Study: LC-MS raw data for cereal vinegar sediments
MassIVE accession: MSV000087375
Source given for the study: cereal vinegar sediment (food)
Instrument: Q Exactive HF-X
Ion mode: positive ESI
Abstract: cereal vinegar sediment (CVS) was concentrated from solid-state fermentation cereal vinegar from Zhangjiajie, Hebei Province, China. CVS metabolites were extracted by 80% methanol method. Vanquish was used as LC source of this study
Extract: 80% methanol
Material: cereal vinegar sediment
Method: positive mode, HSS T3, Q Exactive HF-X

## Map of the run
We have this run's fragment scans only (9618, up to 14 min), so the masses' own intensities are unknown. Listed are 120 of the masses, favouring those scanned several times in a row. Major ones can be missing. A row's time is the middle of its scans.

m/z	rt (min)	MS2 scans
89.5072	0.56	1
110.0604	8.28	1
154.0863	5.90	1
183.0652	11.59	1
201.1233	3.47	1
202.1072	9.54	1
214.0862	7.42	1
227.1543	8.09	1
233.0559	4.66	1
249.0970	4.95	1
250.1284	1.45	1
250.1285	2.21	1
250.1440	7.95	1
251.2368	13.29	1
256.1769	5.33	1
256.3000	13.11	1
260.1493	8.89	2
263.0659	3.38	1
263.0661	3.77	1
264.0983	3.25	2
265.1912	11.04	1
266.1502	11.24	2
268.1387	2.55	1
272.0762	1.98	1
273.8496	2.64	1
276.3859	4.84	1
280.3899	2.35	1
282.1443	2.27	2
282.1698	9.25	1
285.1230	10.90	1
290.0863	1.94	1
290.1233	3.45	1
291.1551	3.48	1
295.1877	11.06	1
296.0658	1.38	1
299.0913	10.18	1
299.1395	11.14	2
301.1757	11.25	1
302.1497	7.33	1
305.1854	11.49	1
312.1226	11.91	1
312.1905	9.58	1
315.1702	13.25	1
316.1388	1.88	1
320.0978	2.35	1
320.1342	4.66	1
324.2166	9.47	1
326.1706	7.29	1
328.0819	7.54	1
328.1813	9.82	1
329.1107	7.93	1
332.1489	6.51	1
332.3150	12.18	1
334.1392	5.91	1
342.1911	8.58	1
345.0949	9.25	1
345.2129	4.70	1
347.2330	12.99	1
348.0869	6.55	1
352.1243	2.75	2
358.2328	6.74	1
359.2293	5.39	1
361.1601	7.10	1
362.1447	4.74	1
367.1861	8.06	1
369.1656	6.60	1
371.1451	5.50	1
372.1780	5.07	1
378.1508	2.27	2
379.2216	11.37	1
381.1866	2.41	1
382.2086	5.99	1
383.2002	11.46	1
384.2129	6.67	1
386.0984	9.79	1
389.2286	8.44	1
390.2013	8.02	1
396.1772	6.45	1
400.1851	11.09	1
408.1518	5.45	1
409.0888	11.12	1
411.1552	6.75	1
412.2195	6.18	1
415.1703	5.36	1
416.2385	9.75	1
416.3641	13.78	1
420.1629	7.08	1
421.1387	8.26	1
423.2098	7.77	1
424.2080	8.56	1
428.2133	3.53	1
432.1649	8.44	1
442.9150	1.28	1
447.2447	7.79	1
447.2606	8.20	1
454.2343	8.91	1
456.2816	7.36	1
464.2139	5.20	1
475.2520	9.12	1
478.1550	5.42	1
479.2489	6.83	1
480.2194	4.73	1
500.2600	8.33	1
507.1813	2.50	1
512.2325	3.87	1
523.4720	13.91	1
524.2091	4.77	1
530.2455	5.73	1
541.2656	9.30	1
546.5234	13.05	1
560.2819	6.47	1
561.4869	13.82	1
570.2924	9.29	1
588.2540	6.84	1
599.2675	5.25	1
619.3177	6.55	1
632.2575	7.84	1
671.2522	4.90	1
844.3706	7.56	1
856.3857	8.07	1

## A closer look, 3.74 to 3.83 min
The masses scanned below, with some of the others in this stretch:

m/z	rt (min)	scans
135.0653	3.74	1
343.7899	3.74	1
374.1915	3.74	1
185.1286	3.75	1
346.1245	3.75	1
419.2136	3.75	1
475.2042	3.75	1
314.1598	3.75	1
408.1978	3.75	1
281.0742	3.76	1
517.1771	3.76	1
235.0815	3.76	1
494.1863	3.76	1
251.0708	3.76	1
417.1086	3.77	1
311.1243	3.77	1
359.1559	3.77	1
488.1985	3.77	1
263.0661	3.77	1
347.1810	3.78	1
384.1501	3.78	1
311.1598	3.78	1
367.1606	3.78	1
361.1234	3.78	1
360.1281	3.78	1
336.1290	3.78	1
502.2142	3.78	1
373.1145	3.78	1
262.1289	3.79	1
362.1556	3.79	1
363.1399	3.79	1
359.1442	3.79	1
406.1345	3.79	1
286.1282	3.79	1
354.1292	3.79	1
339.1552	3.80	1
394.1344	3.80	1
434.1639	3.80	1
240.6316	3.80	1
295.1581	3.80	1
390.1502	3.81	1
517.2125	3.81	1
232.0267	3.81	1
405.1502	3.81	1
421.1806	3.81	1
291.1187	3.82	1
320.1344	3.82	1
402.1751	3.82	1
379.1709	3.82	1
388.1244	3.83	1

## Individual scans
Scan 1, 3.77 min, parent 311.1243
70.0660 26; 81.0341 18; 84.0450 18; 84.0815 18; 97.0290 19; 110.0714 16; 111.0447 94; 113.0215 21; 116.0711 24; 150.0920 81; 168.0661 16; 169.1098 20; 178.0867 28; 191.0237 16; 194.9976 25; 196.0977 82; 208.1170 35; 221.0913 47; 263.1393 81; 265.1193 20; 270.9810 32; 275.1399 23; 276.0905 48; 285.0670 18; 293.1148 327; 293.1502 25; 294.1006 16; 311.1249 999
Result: Composition C14H19N2O6+; not identified further. This scan alone may not settle the call. Confidence 0.91.
Peak formulas, by exact mass: 311.1249 precursor; 293.1148 C14H17N2O5+; 265.1193 C13H17N2O4+; 196.0977 C10H14NO3+; 178.0867 C10H12NO2+; 168.0661 C8H10NO3+; 150.0920 C9H12NO+; 116.0711 C5H10NO2+; 111.0447 C6H7O2+; 97.0290 C5H5O2+; 84.0815 C5H10N+; 84.0450 C4H6NO+; 81.0341 C5H5O+; 70.0660 C4H8N+

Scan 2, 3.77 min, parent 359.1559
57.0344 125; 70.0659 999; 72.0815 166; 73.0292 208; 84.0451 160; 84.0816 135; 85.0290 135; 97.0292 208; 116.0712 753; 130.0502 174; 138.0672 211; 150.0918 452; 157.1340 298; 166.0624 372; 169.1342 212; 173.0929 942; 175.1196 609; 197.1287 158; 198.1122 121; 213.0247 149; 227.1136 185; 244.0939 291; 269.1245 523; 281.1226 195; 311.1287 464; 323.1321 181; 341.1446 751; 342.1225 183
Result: Tentative composition C14H23N4O7+. This spectrum alone may not be enough to confirm it. Confidence 0.62.
Peak formulas, by exact mass: 244.0939 C9H14N3O5+; 227.1136 C8H19O7+; 198.1122 C8H14N4O2+•; 197.1287 C10H17N2O2+; 175.1196 C6H15N4O2+; 173.0929 C7H13N2O3+; 169.1342 C9H17N2O+; 166.0624 C7H8N3O2+; 157.1340 C8H17N2O+; 150.0918 C9H12NO+; 138.0672 C6H8N3O+; 130.0502 C5H8NO3+; 116.0712 C5H10NO2+; 97.0292 C5H5O2+; 85.0290 C4H5O2+; 84.0816 C5H10N+; 84.0451 C4H6NO+; 73.0292 C3H5O2+; 72.0815 C4H10N+; 70.0659 C4H8N+; 57.0344 C3H5O+
Structure candidates for C14H22N4O7 [M+H]+, most likely first: Pro-Glu-Asn, NC(=O)CC(NC(=O)C(CCC(=O)O)NC(=O)C1CCCN1)C(=O)O (0.38); not listed (0.62)

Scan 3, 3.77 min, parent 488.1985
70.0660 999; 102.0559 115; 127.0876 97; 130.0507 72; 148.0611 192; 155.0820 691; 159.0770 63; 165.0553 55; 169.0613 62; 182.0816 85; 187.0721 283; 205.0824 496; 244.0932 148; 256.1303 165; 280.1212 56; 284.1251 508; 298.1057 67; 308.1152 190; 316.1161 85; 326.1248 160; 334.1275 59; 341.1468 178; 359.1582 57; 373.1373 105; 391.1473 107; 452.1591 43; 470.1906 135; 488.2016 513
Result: Tentative composition C19H30N5O10+. Confidence 0.53.
Peak formulas, by exact mass: 488.2016 precursor; 470.1906 C19H28N5O9+; 391.1473 C14H23N4O9+; 373.1373 C14H21N4O8+; 359.1582 C14H23N4O7+; 326.1248 C15H20NO7+; 316.1161 C12H18N3O7+; 298.1057 C12H16N3O6+; 284.1251 C12H18N3O5+; 256.1303 C11H18N3O4+; 244.0932 C9H14N3O5+; 205.0824 C7H13N2O5+; 187.0721 C7H11N2O4+; 182.0816 C9H12NO3+; 169.0613 C7H9N2O3+; 165.0553 C9H9O3+; 159.0770 C6H11N2O3+; 155.0820 C7H11N2O2+; 148.0611 C5H10NO4+; 130.0507 C5H8NO3+; 127.0876 C6H11N2O+; 102.0559 C4H8NO2+; 70.0660 C4H8N+

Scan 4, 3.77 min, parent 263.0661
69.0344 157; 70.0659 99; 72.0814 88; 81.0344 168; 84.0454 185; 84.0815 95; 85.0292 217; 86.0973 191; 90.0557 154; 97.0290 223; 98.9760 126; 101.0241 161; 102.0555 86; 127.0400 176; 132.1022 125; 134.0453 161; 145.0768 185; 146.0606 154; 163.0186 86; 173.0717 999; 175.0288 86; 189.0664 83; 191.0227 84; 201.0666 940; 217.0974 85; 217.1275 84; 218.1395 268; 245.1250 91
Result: Composition C12H11N2O5+; not identified further. Confidence 0.98.
Peak formulas, by exact mass: 201.0666 C11H9N2O2+; 189.0664 C10H9N2O2+; 173.0717 C10H9N2O+; 146.0606 C9H8NO+; 145.0768 C9H9N2+; 127.0400 C6H7O3+; 101.0241 C4H5O3+; 97.0290 C5H5O2+; 85.0292 C4H5O2+; 84.0454 C4H6NO+; 81.0344 C5H5O+; 69.0344 C4H5O+

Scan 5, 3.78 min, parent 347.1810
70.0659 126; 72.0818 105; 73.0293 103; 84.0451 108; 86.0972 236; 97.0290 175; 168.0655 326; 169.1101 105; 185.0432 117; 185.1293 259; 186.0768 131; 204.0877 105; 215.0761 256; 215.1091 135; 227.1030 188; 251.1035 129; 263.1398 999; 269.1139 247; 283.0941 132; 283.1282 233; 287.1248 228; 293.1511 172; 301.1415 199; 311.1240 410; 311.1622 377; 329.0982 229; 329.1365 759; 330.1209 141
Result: Tentative composition C15H27N2O7+. Confidence 0.56.
Peak formulas, by exact mass: 311.1622 C15H23N2O5+; 301.1415 C13H21N2O6+; 293.1511 C15H21N2O4+; 287.1248 C12H19N2O6+; 269.1139 C12H17N2O5+; 263.1398 C14H19N2O3+; 251.1035 C12H15N2O4+; 227.1030 C10H15N2O4+; 204.0877 C8H14NO5+; 186.0768 C8H12NO4+; 185.1293 C9H17N2O2+; 168.0655 C8H10NO3+; 97.0290 C5H5O2+; 86.0972 C5H12N+; 84.0451 C4H6NO+; 73.0293 C3H5O2+; 72.0818 C4H10N+; 70.0659 C4H8N+

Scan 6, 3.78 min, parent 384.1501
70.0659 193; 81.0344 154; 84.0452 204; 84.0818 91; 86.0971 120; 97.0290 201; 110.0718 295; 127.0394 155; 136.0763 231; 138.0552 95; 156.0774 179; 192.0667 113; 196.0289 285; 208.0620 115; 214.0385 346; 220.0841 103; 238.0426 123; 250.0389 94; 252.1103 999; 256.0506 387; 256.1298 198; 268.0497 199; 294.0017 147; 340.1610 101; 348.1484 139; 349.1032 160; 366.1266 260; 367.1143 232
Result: Losses from the precursor: CO2 to 340.1610, C5H8O4 to 252.1103. Fragments with one fitting formula: 156.0774 C6H10N3O2+, 136.0763 C8H10NO+, 127.0394 C6H7O3+, 110.0718 C5H8N3+, 97.0290 C5H5O2+, 86.0971 C5H12N+, 84.0452 C4H6NO+, 81.0344 C5H5O+, 70.0659 C4H8N+. Often a marker: 136.0763 (tyrosine immonium), 110.0718 (histidine immonium), 84.0452 (glutamate or glutamine fragment); isomers are possible.

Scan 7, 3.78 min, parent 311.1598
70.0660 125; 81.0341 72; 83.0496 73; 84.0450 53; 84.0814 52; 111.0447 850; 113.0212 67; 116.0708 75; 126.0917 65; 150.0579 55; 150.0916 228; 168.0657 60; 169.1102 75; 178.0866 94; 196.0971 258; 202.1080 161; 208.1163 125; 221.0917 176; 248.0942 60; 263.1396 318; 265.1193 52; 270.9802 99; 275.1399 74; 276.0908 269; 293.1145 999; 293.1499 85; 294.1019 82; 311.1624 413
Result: Tentative composition C15H23N2O5+. This spectrum alone may not be enough to confirm it. Confidence 0.70.
Peak formulas, by exact mass: 311.1624 precursor; 293.1499 C15H21N2O4+; 275.1399 C15H19N2O3+; 265.1193 C13H17N2O4+; 263.1396 C14H19N2O3+; 202.1080 C9H16NO4+; 196.0971 C10H14NO3+; 178.0866 C10H12NO2+; 168.0657 C8H10NO3+; 150.0916 C9H12NO+; 126.0917 C7H12NO+; 116.0708 C5H10NO2+; 111.0447 C6H7O2+; 84.0814 C5H10N+; 84.0450 C4H6NO+; 83.0496 C5H7O+; 81.0341 C5H5O+; 70.0660 C4H8N+

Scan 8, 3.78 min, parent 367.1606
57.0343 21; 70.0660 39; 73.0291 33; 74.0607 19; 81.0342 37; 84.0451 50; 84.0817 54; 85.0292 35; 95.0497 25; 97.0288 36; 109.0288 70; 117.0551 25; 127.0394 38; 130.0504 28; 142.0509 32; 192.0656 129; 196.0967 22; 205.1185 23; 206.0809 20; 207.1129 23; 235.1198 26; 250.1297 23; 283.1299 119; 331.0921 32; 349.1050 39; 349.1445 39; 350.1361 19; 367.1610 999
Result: Losses from the precursor: NH3 to 350.1361, C5H8O4 to 235.1198. Fragments with one fitting formula: 142.0509 C6H8NO3+, 130.0504 C5H8NO3+, 127.0394 C6H7O3+, 117.0551 C5H9O3+, 109.0288 C6H5O2+, 97.0288 C5H5O2+, 95.0497 C6H7O+, 85.0292 C4H5O2+, 84.0817 C5H10N+, 84.0451 C4H6NO+, 81.0342 C5H5O+, 74.0607 C3H8NO+, 73.0291 C3H5O2+, 70.0660 C4H8N+, 57.0343 C3H5O+. Often a marker: 84.0817 (lysine or pipecolate immonium), 84.0451 (glutamate or glutamine fragment), 70.0660 (proline immonium); isomers are possible. Candidate ion formulas, none certain: C16H23N4O6+, score 0.39.

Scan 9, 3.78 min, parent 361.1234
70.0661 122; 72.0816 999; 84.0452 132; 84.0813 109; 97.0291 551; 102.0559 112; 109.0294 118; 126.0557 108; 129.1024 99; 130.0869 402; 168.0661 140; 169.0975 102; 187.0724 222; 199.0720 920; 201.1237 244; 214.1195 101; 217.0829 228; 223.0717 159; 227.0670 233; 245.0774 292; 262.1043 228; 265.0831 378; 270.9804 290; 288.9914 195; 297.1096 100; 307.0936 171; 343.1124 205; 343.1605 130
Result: C14H21N2O9+; most likely C14H20N2O9 as [M+H]+. No structure assigned. Confidence 0.82.
Peak formulas, by exact mass: 307.0936 C14H15N2O6+; 297.1096 C13H17N2O6+; 265.0831 C12H13N2O5+; 245.0774 C9H13N2O6+; 227.0670 C9H11N2O5+; 223.0717 C10H11N2O4+; 217.0829 C8H13N2O5+; 201.1237 C9H17N2O3+; 199.0720 C8H11N2O4+; 187.0724 C7H11N2O4+; 169.0975 C8H13N2O2+; 168.0661 C8H10NO3+; 130.0869 C6H12NO2+; 129.1024 C6H13N2O+; 126.0557 C6H8NO2+; 109.0294 C6H5O2+; 102.0559 C4H8NO2+; 97.0291 C5H5O2+; 84.0813 C5H10N+; 84.0452 C4H6NO+; 72.0816 C4H10N+; 70.0661 C4H8N+

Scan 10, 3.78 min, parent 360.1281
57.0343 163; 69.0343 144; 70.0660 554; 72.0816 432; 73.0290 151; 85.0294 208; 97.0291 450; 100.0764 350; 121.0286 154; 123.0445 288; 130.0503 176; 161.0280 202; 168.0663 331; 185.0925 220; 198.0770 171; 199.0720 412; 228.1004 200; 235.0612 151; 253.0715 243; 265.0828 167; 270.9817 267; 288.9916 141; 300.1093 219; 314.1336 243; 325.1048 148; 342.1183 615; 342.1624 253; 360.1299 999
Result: Losses from the precursor: H2O to 342.1183, C2H4O2 to 300.1093, C6H10O5 to 198.0770. Fragments with one fitting formula: 168.0663 C8H10NO3+, 130.0503 C5H8NO3+, 123.0445 C7H7O2+, 100.0764 C5H10NO+, 97.0291 C5H5O2+, 85.0294 C4H5O2+, 73.0290 C3H5O2+, 72.0816 C4H10N+, 70.0660 C4H8N+, 69.0343 C4H5O+, 57.0343 C3H5O+. Often a marker: 70.0660 (proline immonium); isomers are possible.

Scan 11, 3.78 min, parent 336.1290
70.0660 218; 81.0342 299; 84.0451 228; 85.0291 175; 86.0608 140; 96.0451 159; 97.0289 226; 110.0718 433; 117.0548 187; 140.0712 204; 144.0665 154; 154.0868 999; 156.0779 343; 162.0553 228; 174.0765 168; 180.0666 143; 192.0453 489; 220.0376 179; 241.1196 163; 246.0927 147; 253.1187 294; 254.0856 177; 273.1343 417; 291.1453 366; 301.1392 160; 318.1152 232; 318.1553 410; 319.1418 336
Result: Tentative composition C13H22NO9+. May be an in-source fragment. Confidence 0.64.
Peak formulas, by exact mass: 220.0376 C11H8O5+•; 180.0666 C9H10NO3+; 174.0765 C7H12NO4+; 162.0553 C9H8NO2+; 154.0868 C8H12NO2+; 144.0665 C6H10NO3+; 140.0712 C7H10NO2+; 117.0548 C5H9O3+; 97.0289 C5H5O2+; 96.0451 C5H6NO+; 86.0608 C4H8NO+; 85.0291 C4H5O2+; 84.0451 C4H6NO+; 81.0342 C5H5O+; 70.0660 C4H8N+

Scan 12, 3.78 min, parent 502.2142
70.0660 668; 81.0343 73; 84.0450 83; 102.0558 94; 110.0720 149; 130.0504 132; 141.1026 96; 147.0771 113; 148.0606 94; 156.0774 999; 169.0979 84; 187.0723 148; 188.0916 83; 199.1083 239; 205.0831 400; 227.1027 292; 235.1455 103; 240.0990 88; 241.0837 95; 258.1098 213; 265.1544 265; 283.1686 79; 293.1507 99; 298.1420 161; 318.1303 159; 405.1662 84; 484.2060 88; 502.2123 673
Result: Fragments with one fitting formula: 169.0979 C8H13N2O2+, 156.0774 C6H10N3O2+, 147.0771 C5H11N2O3+, 141.1026 C7H13N2O+, 130.0504 C5H8NO3+, 110.0720 C5H8N3+, 102.0558 C4H8NO2+, 84.0450 C4H6NO+, 81.0343 C5H5O+, 70.0660 C4H8N+. Often a marker: 70.0660 (proline immonium); isomers are possible. Candidate ion formulas, none certain: C20H32N5O10+, score 0.31.

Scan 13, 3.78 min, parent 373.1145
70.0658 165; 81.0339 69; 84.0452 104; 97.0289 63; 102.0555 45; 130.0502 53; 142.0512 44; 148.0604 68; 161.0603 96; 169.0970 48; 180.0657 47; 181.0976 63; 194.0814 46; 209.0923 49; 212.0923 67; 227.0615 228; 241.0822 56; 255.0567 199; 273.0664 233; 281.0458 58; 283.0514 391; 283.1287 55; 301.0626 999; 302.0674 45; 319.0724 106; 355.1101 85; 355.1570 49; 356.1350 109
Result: Fragments with one fitting formula: 130.0502 C5H8NO3+, 97.0289 C5H5O2+, 84.0452 C4H6NO+, 81.0339 C5H5O+, 70.0658 C4H8N+. Often a marker: 70.0658 (proline immonium); isomers are possible.

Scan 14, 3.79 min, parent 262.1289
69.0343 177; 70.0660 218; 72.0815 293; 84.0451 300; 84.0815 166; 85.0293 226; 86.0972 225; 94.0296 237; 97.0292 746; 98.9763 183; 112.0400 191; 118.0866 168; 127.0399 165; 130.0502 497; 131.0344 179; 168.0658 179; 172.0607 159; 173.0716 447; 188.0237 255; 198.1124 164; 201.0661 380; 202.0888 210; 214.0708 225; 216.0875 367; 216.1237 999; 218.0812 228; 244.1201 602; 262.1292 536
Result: Tentative composition C11H20NO6+. Confidence 0.83. Class: Carboxylic acids and derivatives.
Peak formulas, by exact mass: 262.1292 precursor; 216.1237 C10H18NO4+; 216.0875 C9H14NO5+; 198.1124 C10H16NO3+; 172.0607 C7H10NO4+; 168.0658 C8H10NO3+; 131.0344 C5H7O4+; 130.0502 C5H8NO3+; 127.0399 C6H7O3+; 118.0866 C5H12NO2+; 112.0400 C5H6NO2+; 97.0292 C5H5O2+; 94.0296 C5H4NO+; 86.0972 C5H12N+; 85.0293 C4H5O2+; 84.0815 C5H10N+; 84.0451 C4H6NO+; 72.0815 C4H10N+; 70.0660 C4H8N+; 69.0343 C4H5O+

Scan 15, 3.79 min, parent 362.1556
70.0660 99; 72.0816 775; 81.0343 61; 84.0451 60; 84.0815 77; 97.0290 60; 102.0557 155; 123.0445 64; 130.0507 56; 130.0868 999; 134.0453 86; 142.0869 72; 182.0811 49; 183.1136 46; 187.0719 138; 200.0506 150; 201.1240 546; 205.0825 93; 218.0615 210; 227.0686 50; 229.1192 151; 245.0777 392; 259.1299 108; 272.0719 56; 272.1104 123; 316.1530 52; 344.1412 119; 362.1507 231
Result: C14H24N3O8+; most likely C14H23N3O8 as [M+H]+. No structure assigned. Confidence 0.96.
Peak formulas, by exact mass: 316.1530 C13H22N3O6+; 272.1104 C7H18N3O8+; 259.1299 C11H19N2O5+; 245.0777 C9H13N2O6+; 229.1192 C10H17N2O4+; 205.0825 C7H13N2O5+; 201.1240 C9H17N2O3+; 187.0719 C7H11N2O4+; 183.1136 C9H15N2O2+; 182.0811 C9H12NO3+; 142.0869 C7H12NO2+; 134.0453 C4H8NO4+; 130.0868 C6H12NO2+; 130.0507 C5H8NO3+; 123.0445 C7H7O2+; 102.0557 C4H8NO2+; 97.0290 C5H5O2+; 84.0815 C5H10N+; 84.0451 C4H6NO+; 81.0343 C5H5O+; 72.0816 C4H10N+; 70.0660 C4H8N+

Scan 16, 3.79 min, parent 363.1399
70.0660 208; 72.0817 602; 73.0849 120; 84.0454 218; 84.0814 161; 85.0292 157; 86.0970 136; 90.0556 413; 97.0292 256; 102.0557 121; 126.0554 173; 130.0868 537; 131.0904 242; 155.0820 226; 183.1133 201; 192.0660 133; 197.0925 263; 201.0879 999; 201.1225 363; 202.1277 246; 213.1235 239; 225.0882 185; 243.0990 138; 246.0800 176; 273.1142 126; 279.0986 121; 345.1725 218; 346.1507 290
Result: Tentative composition C14H23N2O9+. Confidence 0.72.
Peak formulas, by exact mass: 279.0986 C13H15N2O5+; 243.0990 C10H15N2O5+; 225.0882 C10H13N2O4+; 213.1235 C10H17N2O3+; 201.0879 C8H13N2O4+; 197.0925 C9H13N2O3+; 192.0660 C10H10NO3+; 183.1133 C9H15N2O2+; 155.0820 C7H11N2O2+; 130.0868 C6H12NO2+; 126.0554 C6H8NO2+; 102.0557 C4H8NO2+; 97.0292 C5H5O2+; 90.0556 C3H8NO2+; 86.0970 C5H12N+; 85.0292 C4H5O2+; 84.0814 C5H10N+; 84.0454 C4H6NO+; 72.0817 C4H10N+; 70.0660 C4H8N+

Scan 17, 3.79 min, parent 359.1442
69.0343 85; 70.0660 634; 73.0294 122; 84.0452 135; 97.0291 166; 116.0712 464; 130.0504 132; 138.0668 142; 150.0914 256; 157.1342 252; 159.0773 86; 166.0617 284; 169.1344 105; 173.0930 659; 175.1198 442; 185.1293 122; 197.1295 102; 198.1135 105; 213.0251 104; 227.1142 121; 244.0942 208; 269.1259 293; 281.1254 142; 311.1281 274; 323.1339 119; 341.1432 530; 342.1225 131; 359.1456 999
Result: Tentative composition C15H23N2O8+. This ion alone may not settle the call. Confidence 0.51.
Peak formulas, by exact mass: 359.1456 precursor; 281.1254 C11H21O8+; 227.1142 C8H19O7+; 198.1135 C10H16NO3+; 197.1295 C10H17N2O2+; 185.1293 C9H17N2O2+; 173.0930 C7H13N2O3+; 169.1344 C9H17N2O+; 159.0773 C6H11N2O3+; 157.1342 C8H17N2O+; 150.0914 C9H12NO+; 130.0504 C5H8NO3+; 116.0712 C5H10NO2+; 97.0291 C5H5O2+; 84.0452 C4H6NO+; 73.0294 C3H5O2+; 70.0660 C4H8N+; 69.0343 C4H5O+

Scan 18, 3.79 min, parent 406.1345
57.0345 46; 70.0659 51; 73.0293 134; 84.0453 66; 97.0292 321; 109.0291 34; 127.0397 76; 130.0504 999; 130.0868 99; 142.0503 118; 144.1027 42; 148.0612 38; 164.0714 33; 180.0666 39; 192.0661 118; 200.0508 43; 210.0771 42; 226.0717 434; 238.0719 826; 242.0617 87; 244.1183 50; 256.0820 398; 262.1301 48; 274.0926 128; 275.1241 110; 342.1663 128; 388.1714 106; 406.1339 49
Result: Composition C16H24NO11+; not identified further. Confidence 0.95.
Peak formulas, by exact mass: 406.1339 precursor; 274.0926 C11H16NO7+; 262.1301 C11H20NO6+; 256.0820 C11H14NO6+; 244.1183 C11H18NO5+; 238.0719 C11H12NO5+; 226.0717 C10H12NO5+; 210.0771 C10H12NO4+; 192.0661 C10H10NO3+; 144.1027 C7H14NO2+; 142.0503 C6H8NO3+; 130.0868 C6H12NO2+; 130.0504 C5H8NO3+; 127.0397 C6H7O3+; 97.0292 C5H5O2+; 84.0453 C4H6NO+; 73.0293 C3H5O2+; 70.0659 C4H8N+; 57.0345 C3H5O+

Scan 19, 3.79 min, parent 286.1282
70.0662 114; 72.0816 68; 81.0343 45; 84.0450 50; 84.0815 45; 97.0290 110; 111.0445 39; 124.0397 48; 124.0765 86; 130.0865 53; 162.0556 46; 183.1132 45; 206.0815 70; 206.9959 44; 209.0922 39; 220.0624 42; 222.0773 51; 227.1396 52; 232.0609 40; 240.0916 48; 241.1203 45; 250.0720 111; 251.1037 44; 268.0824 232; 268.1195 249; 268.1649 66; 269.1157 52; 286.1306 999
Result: Tentative composition C13H20NO6+. Confidence 0.87.
Peak formulas, by exact mass: 286.1306 precursor; 268.1195 C13H18NO5+; 222.0773 C11H12NO4+; 220.0624 C11H10NO4+; 206.0815 C11H12NO3+; 130.0865 C6H12NO2+; 124.0765 C7H10NO+; 124.0397 C6H6NO2+; 111.0445 C6H7O2+; 97.0290 C5H5O2+; 84.0815 C5H10N+; 84.0450 C4H6NO+; 81.0343 C5H5O+; 72.0816 C4H10N+; 70.0662 C4H8N+

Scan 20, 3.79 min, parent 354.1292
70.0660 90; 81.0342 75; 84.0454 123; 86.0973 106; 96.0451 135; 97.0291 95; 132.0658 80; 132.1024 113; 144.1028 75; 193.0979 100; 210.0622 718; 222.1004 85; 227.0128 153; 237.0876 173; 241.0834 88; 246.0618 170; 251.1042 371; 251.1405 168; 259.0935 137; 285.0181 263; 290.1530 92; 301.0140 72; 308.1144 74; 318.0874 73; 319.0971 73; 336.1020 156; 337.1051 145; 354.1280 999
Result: Losses from the precursor: NH3 to 337.1051. Fragments with one fitting formula: 144.1028 C7H14NO2+, 132.1024 C6H14NO2+, 132.0658 C5H10NO3+, 97.0291 C5H5O2+, 96.0451 C5H6NO+, 86.0973 C5H12N+, 84.0454 C4H6NO+, 81.0342 C5H5O+, 70.0660 C4H8N+. Often a marker: 84.0454 (glutamate or glutamine fragment); isomers are possible.

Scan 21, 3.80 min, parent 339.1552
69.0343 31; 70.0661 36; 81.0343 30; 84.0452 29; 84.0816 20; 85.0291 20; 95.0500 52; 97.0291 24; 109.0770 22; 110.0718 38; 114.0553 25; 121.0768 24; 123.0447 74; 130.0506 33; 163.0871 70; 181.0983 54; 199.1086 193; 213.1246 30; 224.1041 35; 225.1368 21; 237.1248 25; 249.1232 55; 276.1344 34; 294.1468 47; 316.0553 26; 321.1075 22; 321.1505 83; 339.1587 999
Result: Fragments with one fitting formula: 130.0506 C5H8NO3+, 123.0447 C7H7O2+, 121.0768 C7H9N2+, 114.0553 C5H8NO2+, 110.0718 C5H8N3+, 109.0770 C6H9N2+, 97.0291 C5H5O2+, 95.0500 C6H7O+, 85.0291 C4H5O2+, 84.0816 C5H10N+, 84.0452 C4H6NO+, 81.0343 C5H5O+, 70.0661 C4H8N+, 69.0343 C4H5O+. Often a marker: 110.0718 (histidine immonium), 84.0452 (glutamate or glutamine fragment), 70.0661 (proline immonium); isomers are possible.

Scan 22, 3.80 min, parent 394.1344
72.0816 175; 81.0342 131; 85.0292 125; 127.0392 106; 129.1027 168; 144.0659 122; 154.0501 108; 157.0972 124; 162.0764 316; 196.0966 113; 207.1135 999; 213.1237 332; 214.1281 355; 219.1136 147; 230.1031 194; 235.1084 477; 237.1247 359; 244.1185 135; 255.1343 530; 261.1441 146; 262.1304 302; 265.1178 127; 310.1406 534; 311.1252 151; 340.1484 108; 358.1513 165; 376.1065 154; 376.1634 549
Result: Fragments with one fitting formula: 144.0659 C6H10NO3+, 129.1027 C6H13N2O+, 85.0292 C4H5O2+, 81.0342 C5H5O+, 72.0816 C4H10N+.

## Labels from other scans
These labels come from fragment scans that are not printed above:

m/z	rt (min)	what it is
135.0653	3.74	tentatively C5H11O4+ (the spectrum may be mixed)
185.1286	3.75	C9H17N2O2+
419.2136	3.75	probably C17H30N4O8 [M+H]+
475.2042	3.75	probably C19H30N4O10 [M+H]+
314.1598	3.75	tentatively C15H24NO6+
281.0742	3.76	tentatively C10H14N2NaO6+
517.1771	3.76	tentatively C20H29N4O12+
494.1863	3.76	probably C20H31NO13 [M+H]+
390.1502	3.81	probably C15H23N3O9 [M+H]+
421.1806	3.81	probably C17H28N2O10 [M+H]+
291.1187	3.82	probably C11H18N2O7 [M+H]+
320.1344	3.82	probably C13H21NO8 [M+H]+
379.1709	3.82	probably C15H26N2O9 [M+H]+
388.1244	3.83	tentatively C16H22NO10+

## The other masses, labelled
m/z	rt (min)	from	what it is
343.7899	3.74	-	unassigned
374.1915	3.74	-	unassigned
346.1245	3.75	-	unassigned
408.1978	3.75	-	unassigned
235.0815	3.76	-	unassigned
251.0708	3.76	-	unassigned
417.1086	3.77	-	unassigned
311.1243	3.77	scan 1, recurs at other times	probably C14H19N2O6+ (perhaps background, or a peak's tail)
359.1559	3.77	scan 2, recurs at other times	tentatively C14H23N4O7+ (perhaps background, or a peak's tail)
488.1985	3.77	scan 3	tentatively C19H30N5O10+
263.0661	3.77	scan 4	C12H11N2O5+
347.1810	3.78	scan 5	tentatively C15H27N2O7+
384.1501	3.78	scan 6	unassigned
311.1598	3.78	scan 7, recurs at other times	tentatively C15H23N2O5+ (perhaps background, or a peak's tail)
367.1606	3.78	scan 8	unassigned
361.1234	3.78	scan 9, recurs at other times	probably C14H20N2O9 [M+H]+ (perhaps background, or a peak's tail)
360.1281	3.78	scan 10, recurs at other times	unassigned (perhaps background, or a peak's tail)
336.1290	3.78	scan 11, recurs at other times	tentatively C13H22NO9+ (perhaps background, or a peak's tail)
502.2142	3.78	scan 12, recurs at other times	unassigned (perhaps background, or a peak's tail)
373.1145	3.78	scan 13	unassigned
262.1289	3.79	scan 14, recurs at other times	tentatively C11H20NO6+ (perhaps background, or a peak's tail)
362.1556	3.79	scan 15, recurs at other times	probably C14H23N3O8 [M+H]+ (perhaps background, or a peak's tail)
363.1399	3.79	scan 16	tentatively C14H23N2O9+
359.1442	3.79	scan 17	tentatively C15H23N2O8+
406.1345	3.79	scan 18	C16H24NO11+
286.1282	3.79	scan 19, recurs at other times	tentatively C13H20NO6+ (perhaps background, or a peak's tail)
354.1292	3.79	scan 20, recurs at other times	unassigned (perhaps background, or a peak's tail)
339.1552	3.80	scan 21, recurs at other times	unassigned (perhaps background, or a peak's tail)
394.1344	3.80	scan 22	unassigned
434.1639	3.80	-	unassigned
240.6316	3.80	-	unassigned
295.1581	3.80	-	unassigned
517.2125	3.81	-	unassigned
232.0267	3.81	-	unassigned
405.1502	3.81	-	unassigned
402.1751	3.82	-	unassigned